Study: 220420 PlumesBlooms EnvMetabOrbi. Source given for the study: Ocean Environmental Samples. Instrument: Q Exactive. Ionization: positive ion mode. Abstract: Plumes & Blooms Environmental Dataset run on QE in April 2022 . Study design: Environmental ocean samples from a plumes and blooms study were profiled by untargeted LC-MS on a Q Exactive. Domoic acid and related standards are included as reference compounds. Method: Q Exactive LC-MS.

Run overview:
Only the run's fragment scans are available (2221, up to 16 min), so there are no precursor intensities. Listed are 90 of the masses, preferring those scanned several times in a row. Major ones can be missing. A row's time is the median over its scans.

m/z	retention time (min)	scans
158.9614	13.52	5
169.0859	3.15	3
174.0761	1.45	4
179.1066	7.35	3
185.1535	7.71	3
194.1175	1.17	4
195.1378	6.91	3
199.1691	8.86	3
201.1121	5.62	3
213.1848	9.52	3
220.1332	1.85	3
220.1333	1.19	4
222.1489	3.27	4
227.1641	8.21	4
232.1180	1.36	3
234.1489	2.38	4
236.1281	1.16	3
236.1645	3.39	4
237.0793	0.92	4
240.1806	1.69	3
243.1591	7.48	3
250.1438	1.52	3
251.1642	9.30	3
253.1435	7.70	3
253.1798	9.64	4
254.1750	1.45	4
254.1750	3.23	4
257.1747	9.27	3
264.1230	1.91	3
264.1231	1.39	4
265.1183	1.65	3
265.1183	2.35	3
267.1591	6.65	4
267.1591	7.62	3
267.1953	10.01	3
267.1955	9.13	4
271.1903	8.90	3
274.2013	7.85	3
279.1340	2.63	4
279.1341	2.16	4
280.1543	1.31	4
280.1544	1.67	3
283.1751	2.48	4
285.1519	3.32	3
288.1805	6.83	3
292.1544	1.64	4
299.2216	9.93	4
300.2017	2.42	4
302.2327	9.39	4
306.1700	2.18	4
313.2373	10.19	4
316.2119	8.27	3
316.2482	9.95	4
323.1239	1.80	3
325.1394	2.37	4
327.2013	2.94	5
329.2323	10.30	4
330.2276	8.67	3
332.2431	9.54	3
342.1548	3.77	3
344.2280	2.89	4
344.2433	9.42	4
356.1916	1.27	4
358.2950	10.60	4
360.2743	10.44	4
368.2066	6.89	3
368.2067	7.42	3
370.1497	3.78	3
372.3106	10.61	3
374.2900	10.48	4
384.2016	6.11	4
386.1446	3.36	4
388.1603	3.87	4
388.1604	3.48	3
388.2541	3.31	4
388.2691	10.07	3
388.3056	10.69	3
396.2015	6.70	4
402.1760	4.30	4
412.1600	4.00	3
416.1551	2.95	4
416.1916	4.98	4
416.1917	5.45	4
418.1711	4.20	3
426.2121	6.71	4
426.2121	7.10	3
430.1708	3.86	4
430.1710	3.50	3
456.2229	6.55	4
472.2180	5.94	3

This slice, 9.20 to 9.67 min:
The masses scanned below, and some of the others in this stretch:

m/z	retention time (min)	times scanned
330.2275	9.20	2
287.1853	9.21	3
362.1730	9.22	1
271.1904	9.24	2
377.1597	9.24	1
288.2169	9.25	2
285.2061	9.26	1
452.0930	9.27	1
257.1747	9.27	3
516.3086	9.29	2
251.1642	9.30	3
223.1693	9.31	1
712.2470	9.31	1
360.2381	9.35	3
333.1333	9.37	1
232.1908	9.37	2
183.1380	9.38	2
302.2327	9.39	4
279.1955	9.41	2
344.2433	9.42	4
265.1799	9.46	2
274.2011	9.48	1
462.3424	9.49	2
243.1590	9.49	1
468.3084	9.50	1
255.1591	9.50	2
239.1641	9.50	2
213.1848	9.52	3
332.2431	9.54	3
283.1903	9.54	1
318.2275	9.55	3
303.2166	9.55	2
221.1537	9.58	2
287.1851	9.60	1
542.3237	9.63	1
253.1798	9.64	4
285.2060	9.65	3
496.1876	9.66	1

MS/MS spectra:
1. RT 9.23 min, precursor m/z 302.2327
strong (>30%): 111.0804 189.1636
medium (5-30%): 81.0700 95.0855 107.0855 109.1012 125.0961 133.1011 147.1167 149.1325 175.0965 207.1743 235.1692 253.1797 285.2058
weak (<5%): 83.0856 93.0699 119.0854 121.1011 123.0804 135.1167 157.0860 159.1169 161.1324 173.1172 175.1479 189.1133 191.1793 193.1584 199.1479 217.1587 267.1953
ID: Composition C16H32NO4+; not identified further.
Peaks: 81.0700 = C6H9+; 83.0856 = C6H11+; 93.0699 = C7H9+; 95.0855 = C7H11+; 107.0855 = C8H11+; 109.1012 = C8H13+; 111.0804 = C7H11O+; 121.1011 = C9H13+; 125.0961 = C8H13O+; 133.1011 = C10H13+; 147.1167 = C11H15+; 149.1325 = C11H17+; 175.0965 = C8H15O4+; 189.1636 = C14H21+; 191.1793 = C14H23+; 207.1743 = C14H23O+; 217.1587 = C15H21O+; 235.1692 = C15H23O2+; 253.1797 = C15H25O3+; 285.2058 = C16H29O4+

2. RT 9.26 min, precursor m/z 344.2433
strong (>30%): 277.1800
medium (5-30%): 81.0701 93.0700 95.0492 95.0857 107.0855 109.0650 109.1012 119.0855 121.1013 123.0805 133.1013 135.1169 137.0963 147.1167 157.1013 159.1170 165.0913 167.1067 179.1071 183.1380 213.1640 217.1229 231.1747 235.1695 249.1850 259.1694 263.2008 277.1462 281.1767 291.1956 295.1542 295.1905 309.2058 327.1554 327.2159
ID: Ion C18H34NO5+, likely [M+NH4]+ of C18H30O5; structure open.
Peaks: 81.0701 = C6H9+; 93.0700 = C7H9+; 95.0492 = C6H7O+; 95.0857 = C7H11+; 107.0855 = C8H11+; 109.0650 = C7H9O+; 109.1012 = C8H13+; 119.0855 = C9H11+; 121.1013 = C9H13+; 123.0805 = C8H11O+; 133.1013 = C10H13+; 135.1169 = C10H15+; 137.0963 = C9H13O+; 147.1167 = C11H15+; 157.1013 = C12H13+; 159.1170 = C12H15+; 165.0913 = C10H13O2+; 167.1067 = C10H15O2+; 179.1071 = C11H15O2+; 183.1380 = C11H19O2+; 213.1640 = C16H21+; 231.1747 = C16H23O+; 235.1695 = C15H23O2+; 249.1850 = C16H25O2+; 259.1694 = C17H23O2+; 263.2008 = C17H27O2+; 277.1800 = C17H25O3+; 291.1956 = C18H27O3+; 295.1905 = C17H27O4+; 309.2058 = C18H29O4+; 327.2159 = C18H31O5+

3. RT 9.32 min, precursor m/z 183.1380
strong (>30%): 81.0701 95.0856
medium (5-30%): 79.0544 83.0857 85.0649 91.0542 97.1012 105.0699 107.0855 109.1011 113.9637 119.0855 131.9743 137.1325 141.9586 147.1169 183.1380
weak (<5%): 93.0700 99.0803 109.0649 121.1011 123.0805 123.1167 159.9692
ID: Composition C11H19O2+; not identified further. May be an in-source fragment.
Peaks: 79.0544 = C6H7+; 81.0701 = C6H9+; 83.0857 = C6H11+; 85.0649 = C5H9O+; 91.0542 = C7H7+; 93.0700 = C7H9+; 95.0856 = C7H11+; 97.1012 = C7H13+; 105.0699 = C8H9+; 107.0855 = C8H11+; 109.1011 = C8H13+; 119.0855 = C9H11+; 121.1011 = C9H13+; 123.0805 = C8H11O+; 137.1325 = C10H17+; 147.1169 = C11H15+; 183.1380 = C11H19O2+ (precursor)

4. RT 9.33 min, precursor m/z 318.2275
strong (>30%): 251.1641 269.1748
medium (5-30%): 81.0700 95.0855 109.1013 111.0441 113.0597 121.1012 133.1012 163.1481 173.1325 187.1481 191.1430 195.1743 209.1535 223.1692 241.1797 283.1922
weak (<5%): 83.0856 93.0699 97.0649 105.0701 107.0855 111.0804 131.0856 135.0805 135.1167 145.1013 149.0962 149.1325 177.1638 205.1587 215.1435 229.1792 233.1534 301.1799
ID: Ion C16H32NO5+, likely [M+NH4]+ of C16H28O5; structure open.
Peaks: 81.0700 = C6H9+; 93.0699 = C7H9+; 95.0855 = C7H11+; 107.0855 = C8H11+; 109.1013 = C8H13+; 111.0441 = C6H7O2+; 113.0597 = C6H9O2+; 121.1012 = C9H13+; 133.1012 = C10H13+; 163.1481 = C12H19+; 173.1325 = C13H17+; 177.1638 = C13H21+; 187.1481 = C14H19+; 191.1430 = C13H19O+; 195.1743 = C13H23O+; 205.1587 = C14H21O+; 209.1535 = C13H21O2+; 223.1692 = C14H23O2+; 233.1534 = C15H21O2+; 241.1797 = C14H25O3+; 251.1641 = C15H23O3+; 269.1748 = C15H25O4+

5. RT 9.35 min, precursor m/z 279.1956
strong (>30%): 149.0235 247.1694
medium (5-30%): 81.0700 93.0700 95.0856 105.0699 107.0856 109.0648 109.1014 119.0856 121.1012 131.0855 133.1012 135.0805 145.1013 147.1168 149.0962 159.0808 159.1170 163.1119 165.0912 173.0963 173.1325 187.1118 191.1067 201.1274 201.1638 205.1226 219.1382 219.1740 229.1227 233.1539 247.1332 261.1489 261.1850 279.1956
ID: Composition C17H27O3+; not identified further.
Peaks: 81.0700 = C6H9+; 93.0700 = C7H9+; 95.0856 = C7H11+; 105.0699 = C8H9+; 107.0856 = C8H11+; 109.0648 = C7H9O+; 109.1014 = C8H13+; 119.0856 = C9H11+; 121.1012 = C9H13+; 131.0855 = C10H11+; 133.1012 = C10H13+; 135.0805 = C9H11O+; 145.1013 = C11H13+; 147.1168 = C11H15+; 149.0962 = C10H13O+; 159.1170 = C12H15+; 163.1119 = C11H15O+; 165.0912 = C10H13O2+; 173.1325 = C13H17+; 191.1067 = C12H15O2+; 201.1274 = C14H17O+; 201.1638 = C15H21+; 205.1226 = C13H17O2+; 219.1382 = C14H19O2+; 219.1740 = C15H23O+; 233.1539 = C15H21O2+; 247.1694 = C16H23O2+; 261.1850 = C17H25O2+; 279.1956 = C17H27O3+ (precursor)

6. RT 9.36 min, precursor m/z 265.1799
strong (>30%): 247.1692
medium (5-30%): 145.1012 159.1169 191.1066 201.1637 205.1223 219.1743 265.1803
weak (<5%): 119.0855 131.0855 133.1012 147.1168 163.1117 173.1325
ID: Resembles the [M+H]+ spectrum of parthenolide (C=C1C(=O)OC2C1CCC(C)=CCCC1(C)OC21, m/z 249.1485); the precursor differs by +CH4. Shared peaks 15, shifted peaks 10. That gives C16H24O3 ([M+H]+). The scaffold is a hypothesis.
Peaks: 119.0855 = C9H11+; 131.0855 = C10H11+; 133.1012 = C10H13+; 145.1012 = C11H13+; 147.1168 = C11H15+; 159.1169 = C12H15+; 163.1117 = C11H15O+; 173.1325 = C13H17+; 191.1066 = C12H15O2+; 201.1637 = C15H21+; 205.1223 = C13H17O2+; 219.1743 = C15H23O+; 247.1692 = C16H23O2+; 265.1803 = C16H25O3+ (precursor)

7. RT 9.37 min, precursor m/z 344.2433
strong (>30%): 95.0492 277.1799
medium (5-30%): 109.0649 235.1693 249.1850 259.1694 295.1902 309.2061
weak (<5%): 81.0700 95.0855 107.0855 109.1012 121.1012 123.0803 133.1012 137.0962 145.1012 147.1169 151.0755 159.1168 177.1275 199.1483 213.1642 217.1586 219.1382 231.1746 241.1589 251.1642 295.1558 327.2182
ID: Composition C18H34NO5+; not identified further.
Peaks: 95.0492 = C6H7O+; 109.0649 = C7H9O+; 235.1693 = C15H23O2+; 249.1850 = C16H25O2+; 251.1642 = C15H23O3+; 259.1694 = C17H23O2+; 277.1799 = C17H25O3+; 295.1902 = C17H27O4+; 309.2061 = C18H29O4+

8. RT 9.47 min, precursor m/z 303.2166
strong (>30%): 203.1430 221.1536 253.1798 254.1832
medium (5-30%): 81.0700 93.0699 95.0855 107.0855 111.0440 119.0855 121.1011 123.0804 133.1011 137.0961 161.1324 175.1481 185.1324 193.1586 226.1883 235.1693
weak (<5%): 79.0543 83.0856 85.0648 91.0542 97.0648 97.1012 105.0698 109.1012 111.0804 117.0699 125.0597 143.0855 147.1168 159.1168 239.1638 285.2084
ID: Ion C16H31O5+, likely [M+H]+ of C16H30O5; structure open.
Peaks: 79.0543 = C6H7+; 81.0700 = C6H9+; 83.0856 = C6H11+; 93.0699 = C7H9+; 95.0855 = C7H11+; 97.0648 = C6H9O+; 105.0698 = C8H9+; 107.0855 = C8H11+; 109.1012 = C8H13+; 111.0440 = C6H7O2+; 111.0804 = C7H11O+; 119.0855 = C9H11+; 121.1011 = C9H13+; 123.0804 = C8H11O+; 125.0597 = C7H9O2+; 133.1011 = C10H13+; 137.0961 = C9H13O+; 161.1324 = C12H17+; 175.1481 = C13H19+; 185.1324 = C14H17+; 193.1586 = C13H21O+; 203.1430 = C14H19O+; 221.1536 = C14H21O2+; 235.1693 = C15H23O2+; 239.1638 = C14H23O3+; 253.1798 = C15H25O3+

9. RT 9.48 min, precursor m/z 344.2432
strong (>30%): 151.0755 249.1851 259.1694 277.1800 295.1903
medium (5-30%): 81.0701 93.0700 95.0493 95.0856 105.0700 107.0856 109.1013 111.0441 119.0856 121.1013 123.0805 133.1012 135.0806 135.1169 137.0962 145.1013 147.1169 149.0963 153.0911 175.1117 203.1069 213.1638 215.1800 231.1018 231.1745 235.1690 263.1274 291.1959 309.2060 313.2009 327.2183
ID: Composition C18H34NO5+; not identified further.
Peaks: 81.0701 = C6H9+; 93.0700 = C7H9+; 95.0493 = C6H7O+; 95.0856 = C7H11+; 105.0700 = C8H9+; 107.0856 = C8H11+; 109.1013 = C8H13+; 111.0441 = C6H7O2+; 119.0856 = C9H11+; 121.1013 = C9H13+; 123.0805 = C8H11O+; 133.1012 = C10H13+; 135.0806 = C9H11O+; 135.1169 = C10H15+; 137.0962 = C9H13O+; 145.1013 = C11H13+; 147.1169 = C11H15+; 149.0963 = C10H13O+; 151.0755 = C9H11O2+; 153.0911 = C9H13O2+; 175.1117 = C12H15O+; 213.1638 = C16H21+; 215.1800 = C16H23+; 231.1745 = C16H23O+; 235.1690 = C15H23O2+; 249.1851 = C16H25O2+; 259.1694 = C17H23O2+; 277.1800 = C17H25O3+; 291.1959 = C18H27O3+; 295.1903 = C17H27O4+; 309.2060 = C18H29O4+; 313.2009 = C17H29O5+

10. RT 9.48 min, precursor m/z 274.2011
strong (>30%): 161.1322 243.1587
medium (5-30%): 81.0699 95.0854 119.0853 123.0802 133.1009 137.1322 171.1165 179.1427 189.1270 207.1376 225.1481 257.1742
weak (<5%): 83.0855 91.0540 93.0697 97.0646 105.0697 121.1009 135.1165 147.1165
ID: Composition C14H28NO4+; not identified further.
Peaks: 81.0699 = C6H9+; 95.0854 = C7H11+; 105.0697 = C8H9+; 119.0853 = C9H11+; 123.0802 = C8H11O+; 133.1009 = C10H13+; 137.1322 = C10H17+; 161.1322 = C12H17+; 171.1165 = C13H15+; 179.1427 = C12H19O+; 189.1270 = C13H17O+; 207.1376 = C13H19O2+; 225.1481 = C13H21O3+; 243.1587 = C13H23O4+; 257.1742 = C14H25O4+

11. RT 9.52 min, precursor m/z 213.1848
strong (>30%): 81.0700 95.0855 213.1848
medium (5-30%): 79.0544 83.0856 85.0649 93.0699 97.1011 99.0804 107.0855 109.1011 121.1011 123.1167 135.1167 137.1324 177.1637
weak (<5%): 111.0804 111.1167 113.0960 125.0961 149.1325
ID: Ion C13H25O2+, likely [M+H]+ of C13H24O2; structure open.
Peaks: 79.0544 = C6H7+; 81.0700 = C6H9+; 83.0856 = C6H11+; 85.0649 = C5H9O+; 93.0699 = C7H9+; 95.0855 = C7H11+; 97.1011 = C7H13+; 99.0804 = C6H11O+; 107.0855 = C8H11+; 109.1011 = C8H13+; 113.0960 = C7H13O+; 123.1167 = C9H15+; 135.1167 = C10H15+; 137.1324 = C10H17+; 149.1325 = C11H17+; 177.1637 = C13H21+; 213.1848 = C13H25O2+ (precursor)

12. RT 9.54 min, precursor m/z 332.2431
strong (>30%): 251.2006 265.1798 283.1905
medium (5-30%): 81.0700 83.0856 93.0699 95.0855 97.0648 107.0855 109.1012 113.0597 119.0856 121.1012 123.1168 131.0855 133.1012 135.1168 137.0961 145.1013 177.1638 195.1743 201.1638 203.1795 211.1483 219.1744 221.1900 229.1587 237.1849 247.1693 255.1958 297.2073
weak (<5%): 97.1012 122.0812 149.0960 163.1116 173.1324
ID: Ion C17H34NO5+, likely [M+NH4]+ of C17H30O5; structure open.
Peaks: 81.0700 = C6H9+; 83.0856 = C6H11+; 93.0699 = C7H9+; 95.0855 = C7H11+; 97.0648 = C6H9O+; 97.1012 = C7H13+; 107.0855 = C8H11+; 109.1012 = C8H13+; 113.0597 = C6H9O2+; 119.0856 = C9H11+; 121.1012 = C9H13+; 123.1168 = C9H15+; 131.0855 = C10H11+; 133.1012 = C10H13+; 135.1168 = C10H15+; 137.0961 = C9H13O+; 145.1013 = C11H13+; 149.0960 = C10H13O+; 163.1116 = C11H15O+; 173.1324 = C13H17+; 177.1638 = C13H21+; 195.1743 = C13H23O+; 201.1638 = C15H21+; 203.1795 = C15H23+; 219.1744 = C15H23O+; 221.1900 = C15H25O+; 229.1587 = C16H21O+; 237.1849 = C15H25O2+; 247.1693 = C16H23O2+; 251.2006 = C16H27O2+; 255.1958 = C15H27O3+; 265.1798 = C16H25O3+; 283.1905 = C16H27O4+

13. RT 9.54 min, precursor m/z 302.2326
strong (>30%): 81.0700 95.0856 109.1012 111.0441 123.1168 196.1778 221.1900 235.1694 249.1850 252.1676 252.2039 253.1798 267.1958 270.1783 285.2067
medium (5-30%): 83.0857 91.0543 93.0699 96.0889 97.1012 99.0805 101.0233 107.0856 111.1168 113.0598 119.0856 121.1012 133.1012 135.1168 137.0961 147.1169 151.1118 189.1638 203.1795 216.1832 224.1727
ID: Ion C16H32NO4+, likely [M+NH4]+ of C16H28O4; structure open.
Peaks: 81.0700 = C6H9+; 83.0857 = C6H11+; 91.0543 = C7H7+; 93.0699 = C7H9+; 95.0856 = C7H11+; 97.1012 = C7H13+; 99.0805 = C6H11O+; 101.0233 = C4H5O3+; 107.0856 = C8H11+; 109.1012 = C8H13+; 111.0441 = C6H7O2+; 111.1168 = C8H15+; 113.0598 = C6H9O2+; 119.0856 = C9H11+; 121.1012 = C9H13+; 123.1168 = C9H15+; 133.1012 = C10H13+; 135.1168 = C10H15+; 137.0961 = C9H13O+; 147.1169 = C11H15+; 151.1118 = C10H15O+; 189.1638 = C14H21+; 203.1795 = C15H23+; 221.1900 = C15H25O+; 235.1694 = C15H23O2+; 249.1850 = C16H25O2+; 253.1798 = C15H25O3+; 267.1958 = C16H27O3+; 285.2067 = C16H29O4+

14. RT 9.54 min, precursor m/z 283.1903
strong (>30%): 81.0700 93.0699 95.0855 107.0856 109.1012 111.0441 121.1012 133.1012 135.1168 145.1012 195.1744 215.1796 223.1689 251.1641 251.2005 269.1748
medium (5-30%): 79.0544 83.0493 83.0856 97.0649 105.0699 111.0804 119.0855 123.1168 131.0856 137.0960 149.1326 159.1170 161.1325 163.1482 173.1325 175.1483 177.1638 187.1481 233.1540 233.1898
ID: This mass peaks at the same time as that of scan 4, and the two masses fit one molecule, C16H28O5, as [M+NH4]+ there and [M+H-H2O]+ here. So this ion is probably C16H27O4+.
Peaks: 79.0544 = C6H7+; 81.0700 = C6H9+; 83.0493 = C5H7O+; 83.0856 = C6H11+; 93.0699 = C7H9+; 95.0855 = C7H11+; 97.0649 = C6H9O+; 105.0699 = C8H9+; 107.0856 = C8H11+; 109.1012 = C8H13+; 111.0441 = C6H7O2+; 111.0804 = C7H11O+; 119.0855 = C9H11+; 121.1012 = C9H13+; 123.1168 = C9H15+; 131.0856 = C10H11+; 133.1012 = C10H13+; 135.1168 = C10H15+; 137.0960 = C9H13O+; 145.1012 = C11H13+; 149.1326 = C11H17+; 161.1325 = C12H17+; 163.1482 = C12H19+; 173.1325 = C13H17+; 175.1483 = C13H19+; 177.1638 = C13H21+; 187.1481 = C14H19+; 195.1744 = C13H23O+; 223.1689 = C14H23O2+; 233.1540 = C15H21O2+; 251.1641 = C15H23O3+; 269.1748 = C15H25O4+

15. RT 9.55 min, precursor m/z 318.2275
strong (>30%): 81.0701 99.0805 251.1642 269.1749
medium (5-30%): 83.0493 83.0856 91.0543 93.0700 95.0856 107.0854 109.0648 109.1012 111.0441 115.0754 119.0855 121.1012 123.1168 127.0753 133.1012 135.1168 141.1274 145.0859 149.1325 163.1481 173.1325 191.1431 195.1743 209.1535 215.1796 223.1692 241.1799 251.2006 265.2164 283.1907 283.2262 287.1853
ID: Ion C16H32NO5+, likely [M+NH4]+ of C16H28O5; structure open.
Peaks: 81.0701 = C6H9+; 83.0493 = C5H7O+; 83.0856 = C6H11+; 91.0543 = C7H7+; 93.0700 = C7H9+; 95.0856 = C7H11+; 99.0805 = C6H11O+; 107.0854 = C8H11+; 109.0648 = C7H9O+; 109.1012 = C8H13+; 111.0441 = C6H7O2+; 115.0754 = C6H11O2+; 119.0855 = C9H11+; 121.1012 = C9H13+; 123.1168 = C9H15+; 127.0753 = C7H11O2+; 133.1012 = C10H13+; 135.1168 = C10H15+; 141.1274 = C9H17O+; 145.0859 = C7H13O3+; 149.1325 = C11H17+; 163.1481 = C12H19+; 173.1325 = C13H17+; 191.1431 = C13H19O+; 195.1743 = C13H23O+; 209.1535 = C13H21O2+; 223.1692 = C14H23O2+; 241.1799 = C14H25O3+; 251.1642 = C15H23O3+; 269.1749 = C15H25O4+; 283.1907 = C16H27O4+; 287.1853 = C15H27O5+

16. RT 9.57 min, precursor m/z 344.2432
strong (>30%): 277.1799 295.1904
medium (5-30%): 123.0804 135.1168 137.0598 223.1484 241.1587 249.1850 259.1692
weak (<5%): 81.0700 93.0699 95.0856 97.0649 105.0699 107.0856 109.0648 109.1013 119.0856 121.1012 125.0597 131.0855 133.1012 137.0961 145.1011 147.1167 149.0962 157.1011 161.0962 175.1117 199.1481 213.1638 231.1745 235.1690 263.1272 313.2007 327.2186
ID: Composition C18H34NO5+; not identified further.
Peaks: 107.0856 = C8H11+; 121.1012 = C9H13+; 123.0804 = C8H11O+; 135.1168 = C10H15+; 137.0598 = C8H9O2+; 147.1167 = C11H15+; 213.1638 = C16H21+; 231.1745 = C16H23O+; 241.1587 = C17H21O+; 249.1850 = C16H25O2+; 259.1692 = C17H23O2+; 277.1799 = C17H25O3+; 295.1904 = C17H27O4+

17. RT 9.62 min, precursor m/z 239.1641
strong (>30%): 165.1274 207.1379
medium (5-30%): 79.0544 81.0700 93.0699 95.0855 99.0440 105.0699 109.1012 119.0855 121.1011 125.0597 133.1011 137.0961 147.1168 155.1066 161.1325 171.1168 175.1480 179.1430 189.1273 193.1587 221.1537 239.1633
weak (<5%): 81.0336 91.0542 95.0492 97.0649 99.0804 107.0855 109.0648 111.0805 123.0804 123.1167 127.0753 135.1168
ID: Composition C14H23O3+; not identified further. May be an in-source fragment.
Peaks: 79.0544 = C6H7+; 81.0700 = C6H9+; 91.0542 = C7H7+; 93.0699 = C7H9+; 95.0855 = C7H11+; 99.0440 = C5H7O2+; 99.0804 = C6H11O+; 105.0699 = C8H9+; 107.0855 = C8H11+; 109.1012 = C8H13+; 111.0805 = C7H11O+; 119.0855 = C9H11+; 121.1011 = C9H13+; 123.0804 = C8H11O+; 125.0597 = C7H9O2+; 133.1011 = C10H13+; 137.0961 = C9H13O+; 147.1168 = C11H15+; 155.1066 = C9H15O2+; 161.1325 = C12H17+; 165.1274 = C11H17O+; 171.1168 = C13H15+; 175.1480 = C13H19+; 179.1430 = C12H19O+; 189.1273 = C13H17O+; 193.1587 = C13H21O+; 207.1379 = C13H19O2+; 221.1537 = C14H21O2+; 239.1633 = C14H23O3+ (precursor)

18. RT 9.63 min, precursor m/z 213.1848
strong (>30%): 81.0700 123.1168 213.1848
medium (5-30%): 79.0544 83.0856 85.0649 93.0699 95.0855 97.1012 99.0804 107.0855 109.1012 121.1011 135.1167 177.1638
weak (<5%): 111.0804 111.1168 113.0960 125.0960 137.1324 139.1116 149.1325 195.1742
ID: Ion C13H25O2+, likely [M+H]+ of C13H24O2; structure open.
Peaks: 79.0544 = C6H7+; 81.0700 = C6H9+; 83.0856 = C6H11+; 85.0649 = C5H9O+; 93.0699 = C7H9+; 95.0855 = C7H11+; 97.1012 = C7H13+; 99.0804 = C6H11O+; 107.0855 = C8H11+; 109.1012 = C8H13+; 111.1168 = C8H15+; 113.0960 = C7H13O+; 123.1168 = C9H15+; 135.1167 = C10H15+; 137.1324 = C10H17+; 149.1325 = C11H17+; 177.1638 = C13H21+; 195.1742 = C13H23O+; 213.1848 = C13H25O2+ (precursor)

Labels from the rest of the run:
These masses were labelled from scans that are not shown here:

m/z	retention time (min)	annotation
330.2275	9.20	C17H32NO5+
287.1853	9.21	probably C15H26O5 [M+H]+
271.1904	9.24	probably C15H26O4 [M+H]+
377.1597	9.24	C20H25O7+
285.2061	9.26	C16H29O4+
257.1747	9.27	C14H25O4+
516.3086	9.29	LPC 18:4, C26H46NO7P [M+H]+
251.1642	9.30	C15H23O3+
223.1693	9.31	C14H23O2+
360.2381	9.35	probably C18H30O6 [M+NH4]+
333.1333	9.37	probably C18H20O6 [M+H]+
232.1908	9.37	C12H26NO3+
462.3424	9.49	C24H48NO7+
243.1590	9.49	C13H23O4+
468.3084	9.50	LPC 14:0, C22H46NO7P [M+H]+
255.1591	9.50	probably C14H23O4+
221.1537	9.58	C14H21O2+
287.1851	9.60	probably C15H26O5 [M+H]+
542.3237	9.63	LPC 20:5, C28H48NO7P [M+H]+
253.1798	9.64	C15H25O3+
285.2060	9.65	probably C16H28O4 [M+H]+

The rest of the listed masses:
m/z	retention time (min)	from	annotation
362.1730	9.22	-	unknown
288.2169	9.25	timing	probably [M+NH4]+ of the molecule that gives 271.1904 (C15H26O4)
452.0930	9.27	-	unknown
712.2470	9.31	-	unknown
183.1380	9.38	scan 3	C11H19O2+
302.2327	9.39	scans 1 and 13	probably C16H28O4 [M+NH4]+
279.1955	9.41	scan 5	C17H27O3+
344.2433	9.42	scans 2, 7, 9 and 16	probably C18H30O5 [M+NH4]+
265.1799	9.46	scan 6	probably C16H24O3 [M+H]+
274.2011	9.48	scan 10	C14H28NO4+
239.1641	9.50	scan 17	C14H23O3+
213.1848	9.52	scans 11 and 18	probably C13H24O2 [M+H]+
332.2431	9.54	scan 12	probably C17H30O5 [M+NH4]+
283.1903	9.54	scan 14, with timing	probably [M+H-H2O]+ of the molecule that gives 318.2275 (C16H28O5)
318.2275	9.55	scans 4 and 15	probably C16H28O5 [M+NH4]+
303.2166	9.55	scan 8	probably C16H30O5 [M+H]+
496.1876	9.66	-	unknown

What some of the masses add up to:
- At 9.24 min, 2 masses probably come from one molecule, C15H26O4: 271.1904 [M+H]+ and 288.2169 [M+NH4]+.
- At 9.55 min, 2 masses probably come from one molecule, C16H28O5: 318.2275 [M+NH4]+ and 283.1903 [M+H-H2O]+.